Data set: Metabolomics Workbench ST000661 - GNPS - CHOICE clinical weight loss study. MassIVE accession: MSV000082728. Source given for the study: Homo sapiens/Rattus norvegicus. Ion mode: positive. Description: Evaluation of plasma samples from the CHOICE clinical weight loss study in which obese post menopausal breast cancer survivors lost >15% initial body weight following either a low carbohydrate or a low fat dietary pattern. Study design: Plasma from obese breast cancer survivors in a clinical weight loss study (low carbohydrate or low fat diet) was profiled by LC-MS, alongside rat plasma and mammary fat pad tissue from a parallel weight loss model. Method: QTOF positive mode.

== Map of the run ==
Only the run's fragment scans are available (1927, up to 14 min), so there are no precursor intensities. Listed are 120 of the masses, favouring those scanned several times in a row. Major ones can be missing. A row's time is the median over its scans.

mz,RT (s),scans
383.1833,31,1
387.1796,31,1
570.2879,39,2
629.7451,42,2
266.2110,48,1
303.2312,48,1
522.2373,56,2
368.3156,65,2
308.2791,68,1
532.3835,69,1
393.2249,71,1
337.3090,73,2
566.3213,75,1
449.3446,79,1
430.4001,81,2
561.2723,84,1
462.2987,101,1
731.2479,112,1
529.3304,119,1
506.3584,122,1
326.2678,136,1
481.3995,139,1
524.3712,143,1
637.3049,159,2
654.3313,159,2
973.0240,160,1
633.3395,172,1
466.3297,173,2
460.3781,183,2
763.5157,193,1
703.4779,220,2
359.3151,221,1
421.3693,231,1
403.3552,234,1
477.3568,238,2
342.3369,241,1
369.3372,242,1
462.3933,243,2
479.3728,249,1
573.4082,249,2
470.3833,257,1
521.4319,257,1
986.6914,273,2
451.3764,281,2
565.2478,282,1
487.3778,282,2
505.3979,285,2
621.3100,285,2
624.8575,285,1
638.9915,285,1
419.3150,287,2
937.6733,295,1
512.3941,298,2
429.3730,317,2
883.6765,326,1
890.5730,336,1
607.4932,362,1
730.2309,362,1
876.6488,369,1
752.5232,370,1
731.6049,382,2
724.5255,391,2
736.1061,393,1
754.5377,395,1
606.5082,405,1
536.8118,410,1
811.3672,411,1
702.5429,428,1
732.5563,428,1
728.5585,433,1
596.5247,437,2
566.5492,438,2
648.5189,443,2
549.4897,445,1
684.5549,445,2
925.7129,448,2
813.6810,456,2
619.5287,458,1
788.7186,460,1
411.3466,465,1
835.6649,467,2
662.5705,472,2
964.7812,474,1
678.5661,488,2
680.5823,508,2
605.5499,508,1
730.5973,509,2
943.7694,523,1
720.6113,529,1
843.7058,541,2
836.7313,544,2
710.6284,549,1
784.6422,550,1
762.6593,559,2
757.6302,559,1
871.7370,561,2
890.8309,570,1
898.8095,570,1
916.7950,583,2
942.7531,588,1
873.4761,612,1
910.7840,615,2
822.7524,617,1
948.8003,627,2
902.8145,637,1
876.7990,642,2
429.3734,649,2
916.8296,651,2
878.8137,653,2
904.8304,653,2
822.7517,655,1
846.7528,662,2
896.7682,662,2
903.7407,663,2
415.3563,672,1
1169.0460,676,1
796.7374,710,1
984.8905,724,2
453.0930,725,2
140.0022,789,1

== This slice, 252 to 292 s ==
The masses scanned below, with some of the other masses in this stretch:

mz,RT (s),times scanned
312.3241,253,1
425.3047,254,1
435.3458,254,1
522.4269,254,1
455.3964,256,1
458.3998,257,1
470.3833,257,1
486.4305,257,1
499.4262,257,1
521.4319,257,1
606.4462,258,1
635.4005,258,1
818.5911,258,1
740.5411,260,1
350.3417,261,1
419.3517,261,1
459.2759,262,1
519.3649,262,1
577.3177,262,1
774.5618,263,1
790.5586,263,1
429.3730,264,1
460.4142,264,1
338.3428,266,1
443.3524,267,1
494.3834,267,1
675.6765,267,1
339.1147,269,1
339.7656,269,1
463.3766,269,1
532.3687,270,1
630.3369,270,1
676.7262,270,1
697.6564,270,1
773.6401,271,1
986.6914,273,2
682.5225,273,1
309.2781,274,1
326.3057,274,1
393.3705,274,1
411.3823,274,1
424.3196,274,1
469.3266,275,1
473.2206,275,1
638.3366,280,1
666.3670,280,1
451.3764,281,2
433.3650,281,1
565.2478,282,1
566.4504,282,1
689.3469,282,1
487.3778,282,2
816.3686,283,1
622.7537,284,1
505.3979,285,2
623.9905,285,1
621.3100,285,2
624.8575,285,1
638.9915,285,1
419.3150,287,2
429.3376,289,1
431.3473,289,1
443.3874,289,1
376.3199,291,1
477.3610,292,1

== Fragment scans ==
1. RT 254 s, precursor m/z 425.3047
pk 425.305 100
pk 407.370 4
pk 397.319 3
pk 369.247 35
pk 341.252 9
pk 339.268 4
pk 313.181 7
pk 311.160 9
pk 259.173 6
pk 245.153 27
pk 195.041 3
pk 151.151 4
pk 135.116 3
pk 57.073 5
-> Tentative composition C28H41O3+. A better scan would help confirm this.

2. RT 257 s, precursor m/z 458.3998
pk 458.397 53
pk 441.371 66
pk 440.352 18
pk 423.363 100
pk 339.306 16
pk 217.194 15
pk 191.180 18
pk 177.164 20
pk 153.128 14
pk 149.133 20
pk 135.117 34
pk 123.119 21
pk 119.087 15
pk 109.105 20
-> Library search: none. Formula: undetermined. Precursor loses H2O + NH3 to 423.363. Fragments with one fitting formula: 153.128 C10H17O+, 149.133 C11H17+, 135.117 C10H15+.

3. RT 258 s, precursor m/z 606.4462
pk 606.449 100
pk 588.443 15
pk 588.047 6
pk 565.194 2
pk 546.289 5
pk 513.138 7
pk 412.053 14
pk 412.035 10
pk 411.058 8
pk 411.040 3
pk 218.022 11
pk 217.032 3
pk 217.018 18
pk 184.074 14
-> Composition C32H65NO7P+; not identified further. A better scan would help confirm this.

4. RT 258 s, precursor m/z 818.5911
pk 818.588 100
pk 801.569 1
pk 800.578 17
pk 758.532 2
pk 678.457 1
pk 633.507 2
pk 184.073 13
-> Ion C44H85NO10P+, likely [M+H]+ of C44H84NO10P; structure open. Class: Glycerophospholipids. A better scan would help confirm this.
Annotated peaks:
184.073: C5H15NO4P+
633.507: C39H69O6+
758.532: C41H77NO9P+ loss of C3H8O
800.578: C44H83NO9P+ loss of H2O
801.569: C44H82O10P+ loss of NH3
818.588: precursor

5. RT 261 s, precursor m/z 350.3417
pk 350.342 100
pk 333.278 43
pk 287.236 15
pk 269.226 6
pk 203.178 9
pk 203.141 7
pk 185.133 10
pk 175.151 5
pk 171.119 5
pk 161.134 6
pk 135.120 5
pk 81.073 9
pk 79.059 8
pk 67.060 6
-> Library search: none. Formula: undetermined.

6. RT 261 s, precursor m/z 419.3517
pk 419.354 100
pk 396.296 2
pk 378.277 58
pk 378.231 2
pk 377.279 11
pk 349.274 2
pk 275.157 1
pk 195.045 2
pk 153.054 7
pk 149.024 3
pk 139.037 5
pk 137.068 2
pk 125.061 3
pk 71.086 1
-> Tentative composition C27H47O3+. A better scan would help confirm this.

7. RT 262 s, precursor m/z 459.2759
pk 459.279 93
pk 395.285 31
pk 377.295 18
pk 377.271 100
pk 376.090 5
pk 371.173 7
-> Tentative composition C27H40ClN2O2+.
Annotated peaks:
377.271: C23H38ClN2+ loss of C4H2O2
377.295: C26H37N2+ loss of CH3ClO2
459.279: precursor

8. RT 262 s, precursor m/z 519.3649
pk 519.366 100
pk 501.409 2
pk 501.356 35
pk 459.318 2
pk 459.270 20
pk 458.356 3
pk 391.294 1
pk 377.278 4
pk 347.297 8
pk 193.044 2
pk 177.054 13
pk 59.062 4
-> Tentative composition C29H52NaO6+.
Annotated peaks:
177.054: C10H9O3+
347.297: C23H39O2+
501.356: C29H50NaO5+ loss of H2O
519.366: precursor
Structure candidates for C29H52O6 [M+Na]+, most likely first:
CCCCCCCCCCCCCCCCC(O)CC1CC(O)CC2(CC3OC(=O)CCC3O2)O1 (in silico) (17%)
none of these (83%)

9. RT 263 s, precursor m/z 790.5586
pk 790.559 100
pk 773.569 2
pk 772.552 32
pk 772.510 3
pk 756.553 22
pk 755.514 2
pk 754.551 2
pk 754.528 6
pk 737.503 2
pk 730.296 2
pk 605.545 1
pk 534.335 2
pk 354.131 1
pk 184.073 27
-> Tentative composition C42H81NO10P+.
Annotated peaks:
184.073: C5H15NO4P+
354.131: C13H25NO8P+
772.552: C42H79NO9P+ loss of H2O
790.559: precursor

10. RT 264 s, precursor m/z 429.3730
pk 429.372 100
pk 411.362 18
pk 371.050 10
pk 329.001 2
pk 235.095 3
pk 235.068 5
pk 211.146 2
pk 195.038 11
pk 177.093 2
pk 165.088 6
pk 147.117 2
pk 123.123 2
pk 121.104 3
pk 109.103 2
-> Tentative composition C29H49O2+.

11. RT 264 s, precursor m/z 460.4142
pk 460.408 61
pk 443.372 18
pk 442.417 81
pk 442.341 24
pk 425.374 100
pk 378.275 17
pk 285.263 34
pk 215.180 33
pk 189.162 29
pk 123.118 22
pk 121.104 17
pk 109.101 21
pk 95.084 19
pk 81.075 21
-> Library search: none. Formula: undetermined. Fragments with one fitting formula: 123.118 C9H15+, 109.101 C8H13+.

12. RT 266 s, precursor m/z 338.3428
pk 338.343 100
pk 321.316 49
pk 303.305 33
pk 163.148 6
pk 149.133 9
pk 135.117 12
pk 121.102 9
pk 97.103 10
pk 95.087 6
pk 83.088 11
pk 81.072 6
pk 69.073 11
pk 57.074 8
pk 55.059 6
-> A weak lead: FA 22:1 amide, C22H43NO, [M+H]+.
Annotated peaks:
121.102: C9H13+
135.117: C10H15+
149.133: C11H17+
163.148: C12H19+
303.305: C22H39+ loss of H2O + NH3
321.316: C22H41O+ loss of NH3
338.343: precursor

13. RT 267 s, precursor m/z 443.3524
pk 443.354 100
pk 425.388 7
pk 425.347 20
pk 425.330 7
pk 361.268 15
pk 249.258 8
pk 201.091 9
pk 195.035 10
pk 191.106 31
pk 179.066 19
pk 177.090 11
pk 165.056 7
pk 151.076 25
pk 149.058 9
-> Tentative composition C29H47O3+.

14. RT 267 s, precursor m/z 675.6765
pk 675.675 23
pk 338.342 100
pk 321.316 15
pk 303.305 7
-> Appears at about the same time as scan 12, and together they fit one molecule, C22H43NO, as [M+H]+ there and [2M+H]+ here. That would make the ion C44H87N2O2+.
Annotated peaks:
303.305: C22H39+
321.316: C22H41O+
338.342: C22H44NO+
675.675: precursor

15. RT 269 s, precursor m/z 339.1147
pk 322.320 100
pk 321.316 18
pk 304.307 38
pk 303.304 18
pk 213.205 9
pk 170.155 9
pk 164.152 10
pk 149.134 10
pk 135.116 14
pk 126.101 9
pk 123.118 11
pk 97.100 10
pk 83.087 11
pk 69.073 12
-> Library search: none. Formula: undetermined. Fragments with one fitting formula: 123.118 C9H15+.

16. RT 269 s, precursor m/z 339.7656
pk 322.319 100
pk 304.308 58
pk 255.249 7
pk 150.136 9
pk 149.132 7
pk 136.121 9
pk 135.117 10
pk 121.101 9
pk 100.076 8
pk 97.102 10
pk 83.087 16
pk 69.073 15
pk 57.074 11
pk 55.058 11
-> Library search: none. Formula: undetermined. Fragments with one fitting formula: 135.117 C10H15+, 121.101 C9H13+, 100.076 C5H10NO+, 97.102 C7H13+.

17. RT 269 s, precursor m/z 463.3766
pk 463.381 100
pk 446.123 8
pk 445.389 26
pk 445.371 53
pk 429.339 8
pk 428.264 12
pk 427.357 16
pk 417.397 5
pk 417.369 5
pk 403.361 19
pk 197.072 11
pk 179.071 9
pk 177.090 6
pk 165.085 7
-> Composition C29H51O4+; not identified further. A better scan would help confirm this.

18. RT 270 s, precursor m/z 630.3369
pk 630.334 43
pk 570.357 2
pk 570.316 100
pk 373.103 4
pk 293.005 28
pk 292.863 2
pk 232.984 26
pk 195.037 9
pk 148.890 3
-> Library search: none. Formula candidates: C29H54NNaO10P+ 0.09. Precursor loses C2H4O2 to 570.316.

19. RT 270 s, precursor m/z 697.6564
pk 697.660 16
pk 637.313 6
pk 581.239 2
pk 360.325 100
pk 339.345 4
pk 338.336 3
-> Tentative composition C44H86N2NaO2+. A better scan would help confirm this.

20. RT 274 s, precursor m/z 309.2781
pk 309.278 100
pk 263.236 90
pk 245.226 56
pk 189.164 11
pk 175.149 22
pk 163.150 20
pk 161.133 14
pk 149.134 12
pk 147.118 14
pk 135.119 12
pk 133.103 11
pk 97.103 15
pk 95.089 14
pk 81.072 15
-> Ion C20H37O2+, likely [M+H]+ of C20H36O2; structure open. Class: Fatty Acyls. A better scan would help confirm this.
Annotated peaks:
147.118: C11H15+
161.133: C12H17+
245.226: C18H29+
263.236: C18H31O+ loss of C2H6O
309.278: precursor

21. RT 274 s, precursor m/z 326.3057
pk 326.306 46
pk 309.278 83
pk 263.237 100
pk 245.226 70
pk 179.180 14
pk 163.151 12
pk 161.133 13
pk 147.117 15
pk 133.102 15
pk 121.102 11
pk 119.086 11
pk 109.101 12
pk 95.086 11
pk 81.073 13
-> Appears at about the same time as scan 20, and together they fit one molecule, C20H36O2, as [M+H]+ there and [M+NH4]+ here. So this ion is probably C20H40NO2+.
Annotated peaks:
95.086: C7H11+
109.101: C8H13+
119.086: C9H11+
121.102: C9H13+
133.102: C10H13+
147.117: C11H15+
161.133: C12H17+
179.180: C13H23+
245.226: C18H29+
263.237: C18H31O+
309.278: C20H37O2+ loss of NH3
326.306: precursor

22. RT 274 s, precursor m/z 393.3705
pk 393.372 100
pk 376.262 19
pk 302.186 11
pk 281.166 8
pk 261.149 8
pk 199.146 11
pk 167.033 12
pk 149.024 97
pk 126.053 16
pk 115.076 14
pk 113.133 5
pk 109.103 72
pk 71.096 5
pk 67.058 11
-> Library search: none. Formula: undetermined. Fragments with one fitting formula: 115.076 C6H11O2+, 113.133 C8H17+.

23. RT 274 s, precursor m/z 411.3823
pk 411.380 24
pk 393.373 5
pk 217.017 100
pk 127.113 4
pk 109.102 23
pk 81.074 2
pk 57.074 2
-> Tentative composition C26H51O3+. Much of the strong signal is not assigned to this ion.

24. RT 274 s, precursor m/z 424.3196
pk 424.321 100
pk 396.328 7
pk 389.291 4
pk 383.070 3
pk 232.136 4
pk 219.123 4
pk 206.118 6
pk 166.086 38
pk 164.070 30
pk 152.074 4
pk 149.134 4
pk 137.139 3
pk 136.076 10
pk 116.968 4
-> Tentative composition C28H42NO2+.
Annotated peaks:
136.076: C8H10NO+
166.086: C9H12NO2+
206.118: C12H16NO2+
396.328: C27H42NO+ loss of CO
424.321: precursor

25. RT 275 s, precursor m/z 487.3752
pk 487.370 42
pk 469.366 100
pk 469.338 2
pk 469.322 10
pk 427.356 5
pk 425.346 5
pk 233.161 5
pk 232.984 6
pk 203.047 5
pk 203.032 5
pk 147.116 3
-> Tentative composition C31H51O4+. A better scan would help confirm this.

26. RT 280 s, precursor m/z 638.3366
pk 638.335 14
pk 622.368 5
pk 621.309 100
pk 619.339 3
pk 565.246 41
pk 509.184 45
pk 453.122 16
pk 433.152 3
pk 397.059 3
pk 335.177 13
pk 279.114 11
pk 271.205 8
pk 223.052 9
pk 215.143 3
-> Tentative composition C33H54NO7P2+.
Annotated peaks:
223.052: C11H12O3P+
271.205: C19H27O+
279.114: C15H20O3P+
453.122: C21H27O7P2+
509.184: C25H35O7P2+
565.246: C29H43O7P2+ loss of C4H11N
621.309: C33H51O7P2+ loss of NH3
638.335: precursor
Structure candidates for C33H50O7P2 [M+NH4]+, most likely first:
CC(C)(C)c1ccc(OP2OCC3(CO2)COP(=O)(Oc2ccc(C(C)(C)C)cc2C(C)(C)C)OC3)c(C(C)(C)C)c1 (39%)
none of these (61%)

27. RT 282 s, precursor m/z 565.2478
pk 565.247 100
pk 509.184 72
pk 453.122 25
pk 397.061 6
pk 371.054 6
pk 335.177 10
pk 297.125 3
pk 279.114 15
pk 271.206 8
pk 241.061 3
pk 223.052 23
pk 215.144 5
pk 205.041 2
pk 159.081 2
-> Tentative composition C29H43O7P2+.
Annotated peaks:
215.144: C15H19O+
223.052: C11H12O3P+
271.206: C19H27O+
279.114: C15H20O3P+
297.125: C15H22O4P+
397.061: C17H19O7P2+
453.122: C21H27O7P2+
509.184: C25H35O7P2+ loss of C4H8
565.247: precursor

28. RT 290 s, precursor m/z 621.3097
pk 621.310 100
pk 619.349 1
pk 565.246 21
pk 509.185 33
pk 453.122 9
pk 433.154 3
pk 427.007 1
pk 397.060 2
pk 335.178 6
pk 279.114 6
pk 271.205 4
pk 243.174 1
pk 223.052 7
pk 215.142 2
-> Ion C33H51O7P2+, likely [M+H]+ of C33H50O7P2; structure open. Class: Benzene and substituted derivatives.
Annotated peaks:
215.142: C15H19O+
223.052: C11H12O3P+
271.205: C19H27O+
335.178: C19H28O3P+
397.060: C17H19O7P2+
433.154: C19H31O7P2+
453.122: C21H27O7P2+
509.185: C25H35O7P2+
565.246: C29H43O7P2+ loss of C4H8
621.310: precursor

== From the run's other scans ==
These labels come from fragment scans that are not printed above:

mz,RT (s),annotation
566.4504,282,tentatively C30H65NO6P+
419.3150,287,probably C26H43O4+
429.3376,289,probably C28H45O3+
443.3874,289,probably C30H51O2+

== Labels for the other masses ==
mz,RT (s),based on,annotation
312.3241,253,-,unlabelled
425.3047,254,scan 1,tentatively C28H41O3+
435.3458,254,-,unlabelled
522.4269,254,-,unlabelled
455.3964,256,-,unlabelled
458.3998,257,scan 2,unlabelled
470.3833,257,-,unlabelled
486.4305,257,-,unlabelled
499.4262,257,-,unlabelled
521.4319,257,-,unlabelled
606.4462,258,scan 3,probably C32H65NO7P+
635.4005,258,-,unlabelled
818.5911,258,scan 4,probably C44H84NO10P [M+H]+
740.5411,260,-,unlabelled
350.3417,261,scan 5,unlabelled
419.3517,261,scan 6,tentatively C27H47O3+
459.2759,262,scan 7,tentatively C27H40ClN2O2+
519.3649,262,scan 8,tentatively C29H52NaO6+
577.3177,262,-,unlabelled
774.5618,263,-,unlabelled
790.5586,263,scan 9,tentatively C42H81NO10P+
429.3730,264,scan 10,tentatively C29H49O2+
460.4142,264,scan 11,unlabelled
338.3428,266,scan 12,"tentatively FA 22:1 amide, C22H43NO [M+H]+, usually a lab contaminant"
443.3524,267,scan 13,tentatively C29H47O3+
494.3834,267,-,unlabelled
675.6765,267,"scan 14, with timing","probably [2M+H]+ of the molecule that gives 338.3428 (tentatively FA 22:1 amide), usually a lab contaminant"
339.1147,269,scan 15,unlabelled
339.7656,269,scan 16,unlabelled
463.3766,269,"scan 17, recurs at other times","probably C29H51O4+ (perhaps background, or a peak's tail)"
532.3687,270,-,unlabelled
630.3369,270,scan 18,unlabelled
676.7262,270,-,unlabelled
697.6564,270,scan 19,tentatively C44H86N2NaO2+
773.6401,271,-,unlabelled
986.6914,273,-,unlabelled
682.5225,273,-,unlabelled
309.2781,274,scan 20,probably C20H36O2 [M+H]+
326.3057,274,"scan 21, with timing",probably [M+NH4]+ of the molecule that gives 309.2781 (C20H36O2)
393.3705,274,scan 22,unlabelled
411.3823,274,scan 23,tentatively C26H51O3+ (the spectrum may be mixed)
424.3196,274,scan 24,tentatively C28H42NO2+
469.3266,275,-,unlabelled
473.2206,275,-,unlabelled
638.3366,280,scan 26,tentatively C33H54NO7P2+
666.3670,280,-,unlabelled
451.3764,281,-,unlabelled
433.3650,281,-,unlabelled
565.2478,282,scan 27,tentatively C29H43O7P2+
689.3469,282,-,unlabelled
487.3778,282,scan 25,tentatively C31H51O4+
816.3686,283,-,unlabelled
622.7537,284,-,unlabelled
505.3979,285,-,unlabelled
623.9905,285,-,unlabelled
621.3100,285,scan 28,probably C33H50O7P2 [M+H]+
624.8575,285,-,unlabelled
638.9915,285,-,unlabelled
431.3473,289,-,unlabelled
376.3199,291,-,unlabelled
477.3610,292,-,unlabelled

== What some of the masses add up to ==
- At 266 s, 2 masses probably come from one molecule, tentatively FA 22:1 amide (C22H43NO), usually a lab contaminant: 338.3428 [M+H]+ and 675.6765 [2M+H]+.
- At 274 s, 2 masses probably come from one molecule, C20H36O2: 309.2781 [M+H]+ and 326.3057 [M+NH4]+.